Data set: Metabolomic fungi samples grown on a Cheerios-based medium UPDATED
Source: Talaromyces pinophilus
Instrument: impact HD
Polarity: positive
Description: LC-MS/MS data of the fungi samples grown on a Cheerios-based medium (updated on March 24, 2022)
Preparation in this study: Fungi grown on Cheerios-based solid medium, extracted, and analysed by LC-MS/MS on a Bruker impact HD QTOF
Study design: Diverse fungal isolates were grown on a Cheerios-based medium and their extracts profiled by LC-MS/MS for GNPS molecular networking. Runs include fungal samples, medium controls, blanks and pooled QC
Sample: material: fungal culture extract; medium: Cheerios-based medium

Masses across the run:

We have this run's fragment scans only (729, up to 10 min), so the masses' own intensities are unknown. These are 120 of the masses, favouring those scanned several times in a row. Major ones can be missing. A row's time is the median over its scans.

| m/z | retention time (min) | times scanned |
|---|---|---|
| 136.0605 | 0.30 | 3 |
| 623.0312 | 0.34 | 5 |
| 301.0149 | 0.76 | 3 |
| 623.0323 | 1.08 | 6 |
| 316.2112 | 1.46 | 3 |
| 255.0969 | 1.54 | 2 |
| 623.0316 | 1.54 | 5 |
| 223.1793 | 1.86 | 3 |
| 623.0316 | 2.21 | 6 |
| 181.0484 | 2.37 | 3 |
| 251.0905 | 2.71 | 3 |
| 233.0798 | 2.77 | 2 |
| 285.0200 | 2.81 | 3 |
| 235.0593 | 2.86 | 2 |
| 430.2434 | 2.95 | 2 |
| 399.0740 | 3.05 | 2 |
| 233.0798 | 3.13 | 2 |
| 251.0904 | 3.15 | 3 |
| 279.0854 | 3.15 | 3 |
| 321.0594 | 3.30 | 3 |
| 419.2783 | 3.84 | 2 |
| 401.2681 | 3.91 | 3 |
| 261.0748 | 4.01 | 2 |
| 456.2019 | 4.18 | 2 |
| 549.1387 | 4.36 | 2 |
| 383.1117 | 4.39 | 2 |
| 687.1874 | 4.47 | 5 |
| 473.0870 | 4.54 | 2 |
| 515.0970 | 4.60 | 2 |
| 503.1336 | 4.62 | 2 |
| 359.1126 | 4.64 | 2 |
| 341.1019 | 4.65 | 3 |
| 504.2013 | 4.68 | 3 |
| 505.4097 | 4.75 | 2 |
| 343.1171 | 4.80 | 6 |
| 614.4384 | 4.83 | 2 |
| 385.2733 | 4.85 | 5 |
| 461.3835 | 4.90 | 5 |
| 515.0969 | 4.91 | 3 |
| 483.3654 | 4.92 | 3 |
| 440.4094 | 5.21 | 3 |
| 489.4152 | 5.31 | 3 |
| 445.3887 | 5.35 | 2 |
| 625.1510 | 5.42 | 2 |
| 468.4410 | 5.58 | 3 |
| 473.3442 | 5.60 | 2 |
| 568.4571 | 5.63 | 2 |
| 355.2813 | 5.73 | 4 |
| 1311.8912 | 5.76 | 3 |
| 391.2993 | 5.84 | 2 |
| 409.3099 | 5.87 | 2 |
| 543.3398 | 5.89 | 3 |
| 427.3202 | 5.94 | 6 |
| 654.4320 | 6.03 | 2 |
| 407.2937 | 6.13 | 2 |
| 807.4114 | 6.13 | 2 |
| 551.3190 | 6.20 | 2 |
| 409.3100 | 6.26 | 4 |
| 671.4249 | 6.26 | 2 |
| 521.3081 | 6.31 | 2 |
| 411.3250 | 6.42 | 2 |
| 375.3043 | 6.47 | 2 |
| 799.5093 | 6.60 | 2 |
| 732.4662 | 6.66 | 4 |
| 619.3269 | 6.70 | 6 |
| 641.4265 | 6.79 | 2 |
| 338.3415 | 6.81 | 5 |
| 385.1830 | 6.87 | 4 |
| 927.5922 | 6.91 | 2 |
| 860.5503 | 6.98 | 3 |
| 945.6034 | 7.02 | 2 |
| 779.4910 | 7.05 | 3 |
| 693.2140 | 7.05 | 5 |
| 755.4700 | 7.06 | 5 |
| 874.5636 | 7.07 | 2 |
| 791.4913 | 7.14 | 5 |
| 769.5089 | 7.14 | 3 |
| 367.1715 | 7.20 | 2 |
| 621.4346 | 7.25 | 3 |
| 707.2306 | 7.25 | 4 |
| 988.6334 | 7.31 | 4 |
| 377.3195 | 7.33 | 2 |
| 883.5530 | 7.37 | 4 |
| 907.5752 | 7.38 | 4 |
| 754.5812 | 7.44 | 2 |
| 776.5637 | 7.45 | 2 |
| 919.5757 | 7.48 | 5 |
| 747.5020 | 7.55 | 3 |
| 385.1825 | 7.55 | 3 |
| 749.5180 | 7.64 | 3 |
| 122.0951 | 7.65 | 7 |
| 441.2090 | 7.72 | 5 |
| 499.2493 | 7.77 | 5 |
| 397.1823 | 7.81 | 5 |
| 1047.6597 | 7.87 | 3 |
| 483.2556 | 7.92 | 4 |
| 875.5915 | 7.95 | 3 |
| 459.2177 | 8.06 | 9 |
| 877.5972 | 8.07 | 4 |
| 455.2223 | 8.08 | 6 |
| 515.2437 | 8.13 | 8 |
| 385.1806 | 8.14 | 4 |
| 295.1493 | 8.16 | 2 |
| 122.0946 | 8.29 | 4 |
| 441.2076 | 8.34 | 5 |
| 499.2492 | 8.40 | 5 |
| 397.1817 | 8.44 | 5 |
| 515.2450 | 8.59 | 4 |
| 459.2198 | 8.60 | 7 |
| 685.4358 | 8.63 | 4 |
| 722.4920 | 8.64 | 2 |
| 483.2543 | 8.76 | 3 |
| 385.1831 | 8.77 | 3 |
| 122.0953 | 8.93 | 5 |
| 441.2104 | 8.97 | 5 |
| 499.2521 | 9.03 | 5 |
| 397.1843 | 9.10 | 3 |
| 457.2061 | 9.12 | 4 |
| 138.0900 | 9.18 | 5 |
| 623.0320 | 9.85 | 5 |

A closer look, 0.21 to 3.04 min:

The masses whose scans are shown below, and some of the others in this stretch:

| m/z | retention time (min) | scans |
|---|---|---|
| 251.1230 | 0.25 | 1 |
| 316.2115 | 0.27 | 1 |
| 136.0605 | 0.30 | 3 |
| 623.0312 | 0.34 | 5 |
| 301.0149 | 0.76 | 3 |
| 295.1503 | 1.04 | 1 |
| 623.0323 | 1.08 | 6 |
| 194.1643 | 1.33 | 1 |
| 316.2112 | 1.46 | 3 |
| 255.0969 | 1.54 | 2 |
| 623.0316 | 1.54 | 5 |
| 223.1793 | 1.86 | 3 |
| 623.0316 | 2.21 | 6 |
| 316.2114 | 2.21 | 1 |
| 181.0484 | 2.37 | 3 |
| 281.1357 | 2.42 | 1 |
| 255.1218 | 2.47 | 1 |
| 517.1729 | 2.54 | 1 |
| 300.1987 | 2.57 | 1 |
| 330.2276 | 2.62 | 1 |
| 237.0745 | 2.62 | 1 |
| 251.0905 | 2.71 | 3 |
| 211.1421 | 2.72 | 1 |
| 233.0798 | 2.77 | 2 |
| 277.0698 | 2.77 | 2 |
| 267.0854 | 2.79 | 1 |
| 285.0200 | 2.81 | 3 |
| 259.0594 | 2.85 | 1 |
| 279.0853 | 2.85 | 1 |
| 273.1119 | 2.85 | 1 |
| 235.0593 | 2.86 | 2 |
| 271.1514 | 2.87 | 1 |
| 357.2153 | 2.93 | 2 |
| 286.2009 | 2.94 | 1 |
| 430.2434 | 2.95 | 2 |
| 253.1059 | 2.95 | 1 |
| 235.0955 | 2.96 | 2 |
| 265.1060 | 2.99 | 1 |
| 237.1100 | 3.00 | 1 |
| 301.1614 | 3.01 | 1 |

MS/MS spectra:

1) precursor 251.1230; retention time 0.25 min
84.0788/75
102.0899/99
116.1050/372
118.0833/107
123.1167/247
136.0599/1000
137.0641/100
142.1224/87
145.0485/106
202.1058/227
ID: By mass alone: 123.1167 C9H15+. Formula: undetermined. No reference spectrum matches.

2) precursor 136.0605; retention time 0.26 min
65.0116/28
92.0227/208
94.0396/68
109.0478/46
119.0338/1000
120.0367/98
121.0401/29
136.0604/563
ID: The ion is C5H6N5+.
Annotated peaks:
136.0604 = C5H6N5+ (precursor)
119.0338 = C5H3N4+ (NH3 lost)
94.0396 = C4H4N3+ (CH2N2 lost)
92.0227 = C4H2N3+ (CH4N2 lost)

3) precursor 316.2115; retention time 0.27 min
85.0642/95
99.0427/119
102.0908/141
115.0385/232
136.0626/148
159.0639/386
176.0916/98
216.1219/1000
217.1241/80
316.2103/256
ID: [M+H]+ of C16H29NO5; a weak lead is COC(=O)CCC(=O)OCCN1C(C)(C)CC(O)CC1(C)C or something close to it.
Annotated peaks:
316.2103 = C16H30NO5+ (precursor)
216.1219 = C10H18NO4+ (C6H12O lost)
176.0916 = C7H14NO4+ (C9H16O lost)
159.0639 = C7H11O4+ (C9H19NO lost)
115.0385 = C5H7O3+
102.0908 = C5H12NO+
99.0427 = C5H7O2+
85.0642 = C5H9O+
Structure candidates for C16H29NO5 [M+H]+, most likely first:
COC(=O)CCC(=O)OCCN1C(C)(C)CC(O)CC1(C)C: 37%
C=C(CC(=O)OC)OOCCN1C(C)(C)CC(O)CC1(C)C: 6%
COC(=O)CCC(=O)OCCN1C(C)(C)CCC(O)C1(C)C: 3%
something else: 54%

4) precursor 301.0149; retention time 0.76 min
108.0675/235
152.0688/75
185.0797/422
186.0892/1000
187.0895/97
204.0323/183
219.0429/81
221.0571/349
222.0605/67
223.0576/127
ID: Neutral losses: SO3 to 221.0571. Ranked ion formulas (unconfirmed): C10H10ClN4O3S+, score 0.11. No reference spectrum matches.

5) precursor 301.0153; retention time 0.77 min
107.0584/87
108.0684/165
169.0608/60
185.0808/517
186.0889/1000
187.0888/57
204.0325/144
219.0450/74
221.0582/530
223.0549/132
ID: Neutral losses: SO3 to 221.0582. Ranked ion formulas (unconfirmed): C10H10ClN4O3S+, score 0.15. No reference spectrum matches.

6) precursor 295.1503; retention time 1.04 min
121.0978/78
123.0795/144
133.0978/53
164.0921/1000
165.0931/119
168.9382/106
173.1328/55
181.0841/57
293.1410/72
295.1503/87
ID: Likely Puromycin aminonucleoside, CN(C)c1ncnc2c1ncn2C1OC(CO)C(N)C1O (C12H18N6O3, [M+H]+).
Annotated peaks:
295.1503 = C12H19N6O3+ (precursor)
164.0921 = C7H10N5+ (piece *n1cnc2c(N(C)C)ncnc21)
123.0795 = C8H11O+ (C4H8N6O2 lost)
Structure candidates for C12H18N6O3 [M+H]+, most likely first:
Puromycin aminonucleoside, CN(C)c1ncnc2c1ncn2C1OC(CO)C(N)C1O: 80%
CN(C)c1ncnc2c1ncn2C1OC(CO)C(O)C1N: 5%
something else: 15%

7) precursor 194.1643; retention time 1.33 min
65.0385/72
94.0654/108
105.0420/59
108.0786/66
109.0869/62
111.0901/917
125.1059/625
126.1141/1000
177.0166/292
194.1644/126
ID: The ion is C11H20N3+.
Annotated peaks:
194.1644 = C11H20N3+ (precursor)
125.1059 = C7H13N2+ (C4H7N lost)
111.0901 = C6H11N2+ (C5H9N lost)
94.0654 = C6H8N+ (C5H12N2 lost)
65.0385 = C5H5+ (C6H15N3 lost)

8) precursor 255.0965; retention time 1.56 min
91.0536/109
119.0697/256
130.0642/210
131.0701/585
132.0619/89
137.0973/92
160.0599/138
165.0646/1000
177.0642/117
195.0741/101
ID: The ion is C11H15N2O5+. Class: Benzene and substituted derivatives.
Annotated peaks:
195.0741 = C9H11N2O3+ (C2H4O2 lost)
177.0642 = C9H9N2O2+ (C2H6O3 lost)
165.0646 = C8H9N2O2+ (C3H6O3 lost)
160.0599 = C6H10NO4+ (C5H5NO lost)
131.0701 = C6H11O3+ (C5H4N2O2 lost)
130.0642 = C9H8N+ (C2H7NO5 lost)
119.0697 = C5H11O3+ (C6H4N2O2 lost)
91.0536 = C7H7+ (C4H8N2O5 lost)

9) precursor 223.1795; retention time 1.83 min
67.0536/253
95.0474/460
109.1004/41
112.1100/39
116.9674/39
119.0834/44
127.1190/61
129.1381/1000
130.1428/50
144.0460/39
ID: Likely formula C13H22N2O ([M+H]+, ion C13H23N2O+).
Annotated peaks:
129.1381 = C7H17N2+ (C6H6O lost)
109.1004 = C8H13+ (C5H10N2O lost)
95.0474 = C6H7O+ (C7H16N2 lost)
67.0536 = C5H7+ (C8H16N2O lost)
Structure candidates for C13H22N2O [M+H]+, most likely first:
Nigragillin, CC=CC=CC(=O)N1CC(C)N(C)CC1C: 28%
1-(2,4,6-trimethylpiperazin-1-yl)hexa-2,4-dien-1-one, CC=CC=CC(=O)N1C(C)CN(C)CC1C: 10%
something else: 62%

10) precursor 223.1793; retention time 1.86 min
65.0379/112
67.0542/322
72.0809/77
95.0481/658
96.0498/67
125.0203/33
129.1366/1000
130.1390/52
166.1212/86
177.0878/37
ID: Likely formula C13H22N2O ([M+H]+, ion C13H23N2O+).
Annotated peaks:
166.1212 = C10H16NO+ (C3H7N lost)
95.0481 = C6H7O+ (C7H16N2 lost)
72.0809 = C4H10N+ (C9H13NO lost)
67.0542 = C5H7+ (C8H16N2O lost)
65.0379 = C5H5+ (C8H18N2O lost)
Structure candidates for C13H22N2O [M+H]+, most likely first:
Nigragillin, CC=CC=CC(=O)N1CC(C)N(C)CC1C: 28%
1-(2,4,6-trimethylpiperazin-1-yl)hexa-2,4-dien-1-one, CC=CC=CC(=O)N1C(C)CN(C)CC1C: 10%
something else: 62%

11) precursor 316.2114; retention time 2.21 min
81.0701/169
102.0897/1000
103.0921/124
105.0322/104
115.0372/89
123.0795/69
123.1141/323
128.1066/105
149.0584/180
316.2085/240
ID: Likely formula C16H29NO5 ([M+H]+, ion C16H30NO5+).
Annotated peaks:
316.2085 = C16H30NO5+ (precursor)
149.0584 = C9H9O2+
128.1066 = C7H14NO+ (C9H16O4 lost)
123.0795 = C8H11O+ (C8H19NO4 lost)
115.0372 = C5H7O3+
105.0322 = C7H5O+
102.0897 = C5H12NO+
81.0701 = C6H9+
Structure candidates for C16H29NO5 [M+H]+, most likely first:
COC(=O)CCC(=O)OCCN1C(C)(C)CC(O)CC1(C)C: 11%
CC1(C)CC(OC(=O)CCCC(=O)O)CC(C)(C)N1CCO (in silico): 3%
COC(=O)CCC(=O)OC1CC(C)(C)N(CCO)C(C)(C)C1 (in silico): 3%
something else: 83%

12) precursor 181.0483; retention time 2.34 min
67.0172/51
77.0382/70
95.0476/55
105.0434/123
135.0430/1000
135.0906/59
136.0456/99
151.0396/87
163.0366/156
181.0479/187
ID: Best ion formula, uncertain: C9H9O4+. The call may need more than this one scan.
Annotated peaks:
181.0479 = C9H9O4+ (precursor)
135.0430 = C8H7O2+ (CH2O2 lost)
95.0476 = C6H7O+ (C3H2O3 lost)
77.0382 = C6H5+ (C3H4O4 lost)
67.0172 = C4H3O+ (C5H6O3 lost)
Structure candidates for C9H8O4 [M+H]+, most likely first:
4-Hydroxyphenylpyruvate, O=C(O)C(=O)Cc1ccc(O)cc1: 7%
Phenylmalonic acid, O=C(O)C(C(=O)O)c1ccccc1: 3%
something else: 90%

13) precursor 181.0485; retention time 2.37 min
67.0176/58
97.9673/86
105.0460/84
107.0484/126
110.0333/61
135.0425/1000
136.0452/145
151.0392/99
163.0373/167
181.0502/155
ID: Best ion formula, uncertain: C9H9O4+. The call may need more than this one scan.
Annotated peaks:
181.0502 = C9H9O4+ (precursor)
163.0373 = C9H7O3+ (H2O lost)
135.0425 = C8H7O2+ (CH2O2 lost)
107.0484 = C7H7O+ (C2H2O3 lost)
67.0176 = C4H3O+ (C5H6O3 lost)
Structure candidates for C9H8O4 [M+H]+, most likely first:
4-Hydroxyphenylpyruvate, O=C(O)C(=O)Cc1ccc(O)cc1: 7%
Phenylmalonic acid, O=C(O)C(C(=O)O)c1ccccc1: 3%
something else: 90%

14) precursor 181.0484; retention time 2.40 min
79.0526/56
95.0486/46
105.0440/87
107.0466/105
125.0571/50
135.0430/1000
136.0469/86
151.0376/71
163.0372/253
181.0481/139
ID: Likely formula C9H8O4 ([M+H]+, ion C9H9O4+).
Annotated peaks:
181.0481 = C9H9O4+ (precursor)
163.0372 = C9H7O3+ (H2O lost)
151.0376 = C8H7O3+ (CH2O lost)
135.0430 = C8H7O2+ (CH2O2 lost)
95.0486 = C6H7O+ (C3H2O3 lost)
79.0526 = C6H7+ (C3H2O4 lost)

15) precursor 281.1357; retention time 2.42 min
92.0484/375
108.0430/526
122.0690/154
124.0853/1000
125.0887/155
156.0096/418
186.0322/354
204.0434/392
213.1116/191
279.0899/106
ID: By mass alone: 124.0853 C6H10N3+, 92.0484 C6H6N+. Formula: undetermined. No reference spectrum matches.

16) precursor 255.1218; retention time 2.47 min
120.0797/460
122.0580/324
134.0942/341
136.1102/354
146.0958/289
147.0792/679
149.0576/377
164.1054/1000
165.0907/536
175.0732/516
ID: By mass alone: 165.0907 C10H13O2+, 146.0958 C10H12N+, 120.0797 C8H10N+. Formula: undetermined. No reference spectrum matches.

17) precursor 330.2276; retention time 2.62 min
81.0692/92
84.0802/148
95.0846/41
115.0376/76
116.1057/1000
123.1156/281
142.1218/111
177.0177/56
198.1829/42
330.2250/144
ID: Likely formula C17H31NO5 ([M+H]+, ion C17H32NO5+). Class: Fatty Acyls.
Annotated peaks:
330.2250 = C17H32NO5+ (precursor)
198.1829 = C12H24NO+ (C5H8O4 lost)
142.1218 = C8H16NO+ (C9H16O4 lost)
123.1156 = C9H15+
116.1057 = C6H14NO+
115.0376 = C5H7O3+
95.0846 = C7H11+
84.0802 = C5H10N+
81.0692 = C6H9+
Structure candidates for C17H31NO5 [M+H]+, most likely first:
COCCN1C(C)(C)CC(OC(=O)CCCC(=O)O)CC1(C)C (in silico): 9%
COCCN1C(C)(C)CC(OC(=O)CCC(=O)OC)CC1(C)C (in silico): 6%
something else: 85%

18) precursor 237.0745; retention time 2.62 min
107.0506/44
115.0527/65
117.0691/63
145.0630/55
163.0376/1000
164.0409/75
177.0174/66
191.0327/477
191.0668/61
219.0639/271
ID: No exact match. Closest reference: Talacoumarin A, COc1cc(O)c2oc(=O)c(CC(C)O)cc2c1 ([M+H]+ 251.0914), shifted by -14.0157 (-CH2). Likely C12H12O5, observed as [M+H]+. The scaffold is a hypothesis.
Annotated peaks:
219.0639 = C12H11O4+ (H2O lost)
191.0327 = C10H7O4+ (C2H6O lost)
177.0174 = C9H5O4+ (C3H8O lost)
163.0376 = C9H7O3+ (C3H6O2 lost)
145.0630 = C10H9O+ (C2H4O4 lost)
117.0691 = C9H9+ (C3H4O5 lost)
115.0527 = C9H7+ (C3H6O5 lost)

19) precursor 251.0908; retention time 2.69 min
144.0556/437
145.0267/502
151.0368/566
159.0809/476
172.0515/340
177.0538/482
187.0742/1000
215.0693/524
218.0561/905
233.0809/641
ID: Likely formula C13H14O5 ([M+H]+, ion C13H15O5+).
Annotated peaks:
218.0561 = C12H10O4+•
215.0693 = C13H11O3+ (2 H2O lost)
187.0742 = C12H11O2+ (CH2O2 + H2O lost)
177.0538 = C10H9O3+ (C3H6O2 lost)
172.0515 = C11H8O2+•
151.0368 = C8H7O3+ (C5H8O2 lost)
145.0267 = C9H5O2+ (C4H10O3 lost)
144.0556 = C10H8O+•
Structure candidates for C13H14O5 [M+H]+, most likely first:
COc1cc(O)cc2c(CCO)c(C)oc(=O)c12: 7%
Citrinin, CC1=C2C(=COC(C)C2C)C(=O)C(C(=O)O)=C1O: 5%
something else: 88%

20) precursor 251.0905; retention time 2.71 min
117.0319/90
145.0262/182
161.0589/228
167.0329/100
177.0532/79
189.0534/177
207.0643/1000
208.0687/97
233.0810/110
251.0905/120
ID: Likely formula C13H14O5 ([M+H]+, ion C13H15O5+). Class: Benzopyrans.
Annotated peaks:
251.0905 = C13H15O5+ (precursor)
207.0643 = C11H11O4+ (C2H4O lost)
189.0534 = C11H9O3+ (C2H6O2 lost)
177.0532 = C10H9O3+ (C3H6O2 lost)
167.0329 = C8H7O4+ (C5H8O lost)
161.0589 = C10H9O2+ (C3H6O3 lost)
117.0319 = C8H5O+ (C5H10O4 lost)
Structure candidates for C13H14O5 [M+H]+, most likely first:
2-(2'-hydroxypropyl)-5-methyl-7,8-dihydroxy-chromone, Cc1cc(O)c(O)c2oc(CC(C)O)cc(=O)c12: 24%
something else: 76%

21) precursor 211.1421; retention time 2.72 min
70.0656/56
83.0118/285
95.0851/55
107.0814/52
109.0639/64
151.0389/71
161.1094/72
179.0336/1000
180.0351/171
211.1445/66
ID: Best ion formula, uncertain: C11H19N2O2+. A better scan would help confirm this. Much of the strong signal is not assigned to this ion.

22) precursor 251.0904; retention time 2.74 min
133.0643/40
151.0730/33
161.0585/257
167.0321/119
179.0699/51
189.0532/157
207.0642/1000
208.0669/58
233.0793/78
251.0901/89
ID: Likely formula C13H14O5 ([M+H]+, ion C13H15O5+). Class: Benzopyrans.
Annotated peaks:
251.0901 = C13H15O5+ (precursor)
233.0793 = C13H13O4+ (H2O lost)
207.0642 = C11H11O4+ (C2H4O lost)
189.0532 = C11H9O3+ (C2H6O2 lost)
179.0699 = C10H11O3+ (C3H4O2 lost)
167.0321 = C8H7O4+ (C5H8O lost)
161.0585 = C10H9O2+ (C3H6O3 lost)
133.0643 = C9H9O+ (C4H6O4 lost)
Structure candidates for C13H14O5 [M+H]+, most likely first:
2-(2'-hydroxypropyl)-5-methyl-7,8-dihydroxy-chromone, Cc1cc(O)c(O)c2oc(CC(C)O)cc(=O)c12: 24%
something else: 76%

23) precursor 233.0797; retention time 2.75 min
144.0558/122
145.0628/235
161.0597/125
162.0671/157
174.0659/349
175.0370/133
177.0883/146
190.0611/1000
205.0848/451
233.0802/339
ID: The ion is C13H13O4+.
Annotated peaks:
233.0802 = C13H13O4+ (precursor)
205.0848 = C12H13O3+ (CO lost)
190.0611 = C11H10O3+•
175.0370 = C10H7O3+ (C3H6O lost)
174.0659 = C11H10O2+•
162.0671 = C10H10O2+•
145.0628 = C10H9O+ (C3H4O3 lost)
144.0558 = C10H8O+•

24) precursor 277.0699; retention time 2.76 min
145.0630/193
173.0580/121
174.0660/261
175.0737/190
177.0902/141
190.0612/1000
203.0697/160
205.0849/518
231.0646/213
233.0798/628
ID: C14H12O6, [M+H]+, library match (level 2). SMILES COc1cc(O)c2c(c1)C1(OC2=O)C(=O)C(=O)CC1C.
Annotated peaks:
233.0798 = C13H13O4+ (CO2 lost)
231.0646 = C13H11O4+ (CH2O2 lost)
205.0849 = C12H13O3+ (C2O3 lost)
203.0697 = C12H11O3+ (C2H2O3 lost)
190.0612 = C11H10O3+•
177.0902 = C11H13O2+ (C3O4 lost)
175.0737 = C11H11O2+ (C3H2O4 lost)
174.0660 = C11H10O2+•
173.0580 = C11H9O2+ (C3H4O4 lost)
145.0630 = C10H9O+ (C4H4O5 lost)

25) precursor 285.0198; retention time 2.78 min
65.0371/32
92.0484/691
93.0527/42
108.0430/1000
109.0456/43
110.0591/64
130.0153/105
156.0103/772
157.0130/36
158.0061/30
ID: Level 2: Sulfachloropyridazine | C10H9ClN4O2S | [M+H]+ | Nc1ccc(S(=O)(=O)Nc2ccc(Cl)nn2)cc1. Belongs to Benzenoids / Benzene and substituted derivatives.
Annotated peaks:
156.0103 = C6H6NO2S+ (piece *S(=O)(=O)c1ccc(N)cc1)
130.0153 = C4H5ClN3+ (piece *Nc1ccc(Cl)nn1)
110.0591 = C6H8NO+ (C4H2ClN3OS lost)
108.0430 = C6H6NO+ (C4H4ClN3OS lost)
92.0484 = C6H6N+ (piece *c1ccc(N)cc1)
65.0371 = C5H5+

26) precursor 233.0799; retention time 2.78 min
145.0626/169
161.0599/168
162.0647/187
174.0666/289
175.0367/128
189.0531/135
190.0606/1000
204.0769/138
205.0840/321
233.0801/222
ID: The ion is C13H13O4+.
Annotated peaks:
233.0801 = C13H13O4+ (precursor)
205.0840 = C12H13O3+ (CO lost)
204.0769 = C12H12O3+•
190.0606 = C11H10O3+•
189.0531 = C11H9O3+ (C2H4O lost)
175.0367 = C10H7O3+ (C3H6O lost)
174.0666 = C11H10O2+•

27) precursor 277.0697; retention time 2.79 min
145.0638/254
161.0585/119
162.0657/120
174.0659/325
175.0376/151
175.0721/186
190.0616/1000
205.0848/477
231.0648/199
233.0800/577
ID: C14H12O6, [M+H]+, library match (level 2). SMILES COc1cc(O)c2c(c1)C1(OC2=O)C(=O)C(=O)CC1C.
Annotated peaks:
233.0800 = C13H13O4+ (CO2 lost)
231.0648 = C13H11O4+ (CH2O2 lost)
205.0848 = C12H13O3+ (C2O3 lost)
190.0616 = C11H10O3+•
175.0376 = C10H7O3+ (C4H6O3 lost)
174.0659 = C11H10O2+•
162.0657 = C10H10O2+•
161.0585 = C10H9O2+ (C4H4O4 lost)
145.0638 = C10H9O+ (C4H4O5 lost)

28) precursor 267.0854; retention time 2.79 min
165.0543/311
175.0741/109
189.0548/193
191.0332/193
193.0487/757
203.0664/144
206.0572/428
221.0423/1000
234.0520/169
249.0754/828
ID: Likely formula C13H14O6 ([M+H]+, ion C13H15O6+).
Annotated peaks:
249.0754 = C13H13O5+ (H2O lost)
234.0520 = C12H10O5+•
221.0423 = C11H9O5+ (C2H6O lost)
206.0572 = C11H10O4+•
193.0487 = C10H9O4+ (C3H6O2 lost)
191.0332 = C10H7O4+ (C3H8O2 lost)
175.0741 = C11H11O2+ (C2H4O4 lost)
165.0543 = C9H9O3+ (C4H6O3 lost)
Structure candidates for C13H14O6 [M+H]+, most likely first:
COc1cc(O)c2oc(=O)c(CC(C)O)cc2c1O (in silico): 9%
Botryosphaerin A, COc1cc2cc(CC(C)O)oc(=O)c2c(O)c1O: 4%
something else: 87%

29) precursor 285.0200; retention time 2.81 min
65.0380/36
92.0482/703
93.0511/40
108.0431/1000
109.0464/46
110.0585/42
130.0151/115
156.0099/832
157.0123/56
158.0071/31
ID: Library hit: Sulfachloropyridazine; C10H9ClN4O2S; [M+H]+; Clc1ccc(NS(=O)(=O)c2ccc(N)cc2)nn1. Class: Benzenoids / Benzene and substituted derivatives.
Annotated peaks:
156.0099 = C6H6NO2S+ (piece *S(=O)(=O)c1ccc(N)cc1)
130.0151 = C4H5ClN3+ (piece *Nc1ccc(Cl)nn1)
110.0585 = C6H8NO+ (C4H2ClN3OS lost)
108.0431 = C6H6NO+ (C4H4ClN3OS lost)
92.0482 = C6H6N+ (piece *c1ccc(N)cc1)
65.0380 = C5H5+

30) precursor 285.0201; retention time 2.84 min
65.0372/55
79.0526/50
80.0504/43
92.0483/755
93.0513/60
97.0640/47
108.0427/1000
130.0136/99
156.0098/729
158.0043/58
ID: [M+H]+ of Sulfachloropyridazine (C10H9ClN4O2S); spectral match. c1cc(NS(=O)(=O)c2ccc(N)cc2)nnc1Cl. Class: Benzenoids > Benzene and substituted derivatives.
Annotated peaks:
156.0098 = C6H6NO2S+ (piece *S(=O)(=O)c1ccc(N)cc1)
108.0427 = C6H6NO+ (C4H4ClN3OS lost)
92.0483 = C6H6N+ (piece *c1ccc(N)cc1)
65.0372 = C5H5+

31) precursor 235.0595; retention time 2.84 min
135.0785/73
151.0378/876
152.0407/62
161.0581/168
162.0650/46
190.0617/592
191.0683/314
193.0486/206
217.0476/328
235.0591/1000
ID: Likely formula C12H10O5 ([M+H]+, ion C12H11O5+).
Annotated peaks:
235.0591 = C12H11O5+ (precursor)
217.0476 = C12H9O4+ (H2O lost)
193.0486 = C10H9O4+ (C2H2O lost)
191.0683 = C11H11O3+ (CO2 lost)
190.0617 = C11H10O3+•
161.0581 = C10H9O2+ (C2H2O3 lost)
151.0378 = C8H7O3+ (C4H4O2 lost)
135.0785 = C9H11O+ (C3O4 lost)
Structure candidates for C12H10O5 [M+H]+, most likely first:
Cc1cc(O)cc2oc(CC(=O)O)cc(=O)c12 (in silico): 9%
2-(5-hydroxy-7-methyl-2-oxochromen-4-yl)acetic acid, Cc1cc(O)c2c(CC(=O)O)cc(=O)oc2c1: 5%
COc1ccc2c(CC(=O)O)cc(=O)oc2c1: 3%
something else: 83%

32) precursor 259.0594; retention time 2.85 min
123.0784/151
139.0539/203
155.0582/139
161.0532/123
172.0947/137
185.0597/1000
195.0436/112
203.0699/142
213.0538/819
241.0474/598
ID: Likely formula C14H10O5 ([M+H]+, ion C14H11O5+).
Annotated peaks:
241.0474 = C14H9O4+ (H2O lost)
213.0538 = C13H9O3+ (CH2O2 lost)
203.0699 = C12H11O3+ (C2O2 lost)
195.0436 = C13H7O2+ (CH2O2 + H2O lost)
139.0539 = C11H7+ (C3H4O5 lost)

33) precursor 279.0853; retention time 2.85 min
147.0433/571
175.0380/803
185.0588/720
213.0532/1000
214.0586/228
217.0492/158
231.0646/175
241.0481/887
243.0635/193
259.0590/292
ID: Likely formula C14H14O6 ([M+H]+, ion C14H15O6+).
Annotated peaks:
243.0635 = C14H11O4+ (2 H2O lost)
231.0646 = C13H11O4+ (CH4O2 lost)
217.0492 = C12H9O4+ (C2H6O2 lost)
213.0532 = C13H9O3+
185.0588 = C12H9O2+ (C2H6O4 lost)
175.0380 = C10H7O3+ (C4H8O3 lost)
147.0433 = C9H7O2+ (C5H8O4 lost)

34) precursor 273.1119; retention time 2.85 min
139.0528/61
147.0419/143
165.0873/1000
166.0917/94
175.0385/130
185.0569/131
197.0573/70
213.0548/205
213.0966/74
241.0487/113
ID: The ion is C16H17O4+. A better scan would help confirm this. Much of the strong signal is not assigned to this ion.

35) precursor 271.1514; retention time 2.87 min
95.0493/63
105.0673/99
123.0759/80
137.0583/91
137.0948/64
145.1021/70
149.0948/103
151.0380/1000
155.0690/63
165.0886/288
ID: Best ion formula, uncertain: C14H23O5+. A better scan would help confirm this. Much of the strong signal is not assigned to this ion.

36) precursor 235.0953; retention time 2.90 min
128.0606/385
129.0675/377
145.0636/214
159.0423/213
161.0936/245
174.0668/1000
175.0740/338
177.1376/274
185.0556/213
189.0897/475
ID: Likely formula C13H14O4 ([M+H]+, ion C13H15O4+).
Annotated peaks:
189.0897 = C12H13O2+ (CH2O2 lost)
175.0740 = C11H11O2+ (C2H4O2 lost)
174.0668 = C11H10O2+•
159.0423 = C10H7O2+ (C3H8O2 lost)
145.0636 = C10H9O+ (C3H6O3 lost)
128.0606 = C10H8+•

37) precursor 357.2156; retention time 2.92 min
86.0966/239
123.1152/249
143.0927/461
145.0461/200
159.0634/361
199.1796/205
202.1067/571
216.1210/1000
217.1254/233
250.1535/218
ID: Probably not a sample metabolite as such: magnesium adduct ion, MgC17H34N2O2Cl+.

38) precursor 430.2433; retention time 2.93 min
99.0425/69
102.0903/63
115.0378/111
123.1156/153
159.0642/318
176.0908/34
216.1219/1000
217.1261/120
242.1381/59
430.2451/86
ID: Likely COC(=O)CCC(=O)OCCN1C(C)(C)CC(OC(=O)CCC(=O)OC)CC1(C)C (C21H35NO8, [M+H]+). Class: Carboxylic acids and derivatives.
Annotated peaks:
430.2451 = C21H36NO8+ (precursor)
242.1381 = C12H20NO4+ (C9H16O4 lost)
216.1219 = C10H18NO4+
159.0642 = C7H11O4+ (piece *CCOC(=O)CCC(=O)OC)
123.1156 = C9H15+
115.0378 = C5H7O3+ (piece *C(=O)CCC(=O)OC)
102.0903 = C5H12NO+
99.0425 = C5H7O2+
Structure candidates for C21H35NO8 [M+H]+, most likely first:
COC(=O)CCC(=O)OCCN1C(C)(C)CC(OC(=O)CCC(=O)OC)CC1(C)C: 78%
something else: 22%

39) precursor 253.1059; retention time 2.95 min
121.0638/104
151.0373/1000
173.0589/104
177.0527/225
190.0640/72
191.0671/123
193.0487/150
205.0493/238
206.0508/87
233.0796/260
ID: Likely formula C13H16O5 ([M+H]+, ion C13H17O5+).
Annotated peaks:
205.0493 = C11H9O4+
193.0487 = C10H9O4+ (C3H8O lost)
177.0527 = C10H9O3+ (C3H8O2 lost)
173.0589 = C11H9O2+
151.0373 = C8H7O3+ (C5H10O2 lost)
121.0638 = C8H9O+ (C5H8O4 lost)
Structure candidates for C13H16O5 [M+H]+, most likely first:
grandinol, Cc1c(O)c(C=O)c(O)c(C(=O)CC(C)C)c1O: 13%
something else: 87%

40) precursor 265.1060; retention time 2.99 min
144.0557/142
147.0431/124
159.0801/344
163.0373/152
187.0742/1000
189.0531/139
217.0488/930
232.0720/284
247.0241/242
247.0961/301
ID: Likely formula C14H16O5 ([M+H]+, ion C14H17O5+).
Annotated peaks:
247.0961 = C14H15O4+ (H2O lost)
232.0720 = C13H12O4+•
217.0488 = C12H9O4+
189.0531 = C11H9O3+ (C3H8O2 lost)
187.0742 = C12H11O2+ (C2H6O3 lost)
163.0373 = C9H7O3+ (C5H10O2 lost)
159.0801 = C11H11O+ (C3H6O4 lost)
147.0431 = C9H7O2+ (C5H10O3 lost)
144.0557 = C10H8O+•

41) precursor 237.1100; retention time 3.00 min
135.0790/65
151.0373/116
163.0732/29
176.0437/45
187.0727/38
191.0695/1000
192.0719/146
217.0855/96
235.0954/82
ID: Best ion formula, uncertain: C13H17O4+. A better scan would help confirm this.
Annotated peaks:
191.0695 = C11H11O3+ (C2H6O lost)
151.0373 = C8H7O3+ (C5H10O lost)
135.0790 = C9H11O+ (C4H6O3 lost)

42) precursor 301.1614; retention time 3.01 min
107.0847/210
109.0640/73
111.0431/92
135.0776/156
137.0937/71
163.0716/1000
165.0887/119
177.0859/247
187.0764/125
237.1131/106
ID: By mass alone: 107.0847 C8H11+. Formula: undetermined. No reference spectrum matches.

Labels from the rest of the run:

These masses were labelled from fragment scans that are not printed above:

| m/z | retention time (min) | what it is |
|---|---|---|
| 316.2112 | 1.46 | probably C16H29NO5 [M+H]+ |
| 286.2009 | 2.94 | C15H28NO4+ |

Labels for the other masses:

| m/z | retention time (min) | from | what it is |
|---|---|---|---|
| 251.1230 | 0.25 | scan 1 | unassigned |
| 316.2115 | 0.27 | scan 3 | tentatively COC(=O)CCC(=O)OCCN1C(C)(C)CC(O)CC1(C)C or an isomer, C16H29NO5 [M+H]+, usually a lab contaminant |
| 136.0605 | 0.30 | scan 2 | C5H6N5+ |
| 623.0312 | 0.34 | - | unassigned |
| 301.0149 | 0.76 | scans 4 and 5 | unassigned |
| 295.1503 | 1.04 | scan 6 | likely Puromycin aminonucleoside, C12H18N6O3 [M+H]+ |
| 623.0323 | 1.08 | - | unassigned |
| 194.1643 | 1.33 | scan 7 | C11H20N3+ |
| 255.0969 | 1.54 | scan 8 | C11H15N2O5+ |
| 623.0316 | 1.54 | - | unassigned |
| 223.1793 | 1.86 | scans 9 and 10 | probably C13H22N2O [M+H]+ |
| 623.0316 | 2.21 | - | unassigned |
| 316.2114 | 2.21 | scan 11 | probably C16H29NO5 [M+H]+ |
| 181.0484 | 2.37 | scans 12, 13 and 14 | probably C9H8O4 [M+H]+ |
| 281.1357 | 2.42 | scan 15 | unassigned |
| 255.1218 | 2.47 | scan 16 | unassigned |
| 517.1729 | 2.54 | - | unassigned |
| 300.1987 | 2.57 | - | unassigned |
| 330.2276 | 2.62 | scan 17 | probably C17H31NO5 [M+H]+ |
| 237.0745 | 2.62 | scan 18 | probably C12H12O5 [M+H]+ |
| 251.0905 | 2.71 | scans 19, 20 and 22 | probably C13H14O5 [M+H]+ |
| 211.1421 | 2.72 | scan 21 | tentatively C11H19N2O2+ (the spectrum may be mixed) |
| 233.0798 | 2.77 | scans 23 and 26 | C13H13O4+ |
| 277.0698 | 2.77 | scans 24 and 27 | putatively COc1cc(O)c2c(c1)C1(OC2=O)C(=O)C(=O)CC1C, C14H12O6 [M+H]+ |
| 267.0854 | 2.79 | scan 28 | probably C13H14O6 [M+H]+ |
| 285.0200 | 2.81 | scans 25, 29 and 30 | putatively Sulfachloropyridazine, C10H9ClN4O2S [M+H]+, often an added standard |
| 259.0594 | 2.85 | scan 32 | probably C14H10O5 [M+H]+ |
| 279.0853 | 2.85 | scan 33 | probably C14H14O6 [M+H]+ |
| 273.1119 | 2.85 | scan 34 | probably C16H17O4+ (the spectrum may be mixed) |
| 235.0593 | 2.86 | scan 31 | probably C12H10O5 [M+H]+ |
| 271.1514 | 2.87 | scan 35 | tentatively C14H23O5+ (the spectrum may be mixed) |
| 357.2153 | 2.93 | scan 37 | probably a magnesium adduct ion |
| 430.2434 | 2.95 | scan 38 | likely COC(=O)CCC(=O)OCCN1C(C)(C)CC(OC(=O)CCC(=O)OC)CC1(C)C, C21H35NO8 [M+H]+, usually a lab contaminant |
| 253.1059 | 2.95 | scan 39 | probably C13H16O5 [M+H]+ |
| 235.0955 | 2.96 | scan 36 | probably C13H14O4 [M+H]+ |
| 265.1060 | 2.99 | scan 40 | probably C14H16O5 [M+H]+ |
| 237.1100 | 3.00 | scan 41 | tentatively C13H17O4+ |
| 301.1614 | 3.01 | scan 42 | unassigned |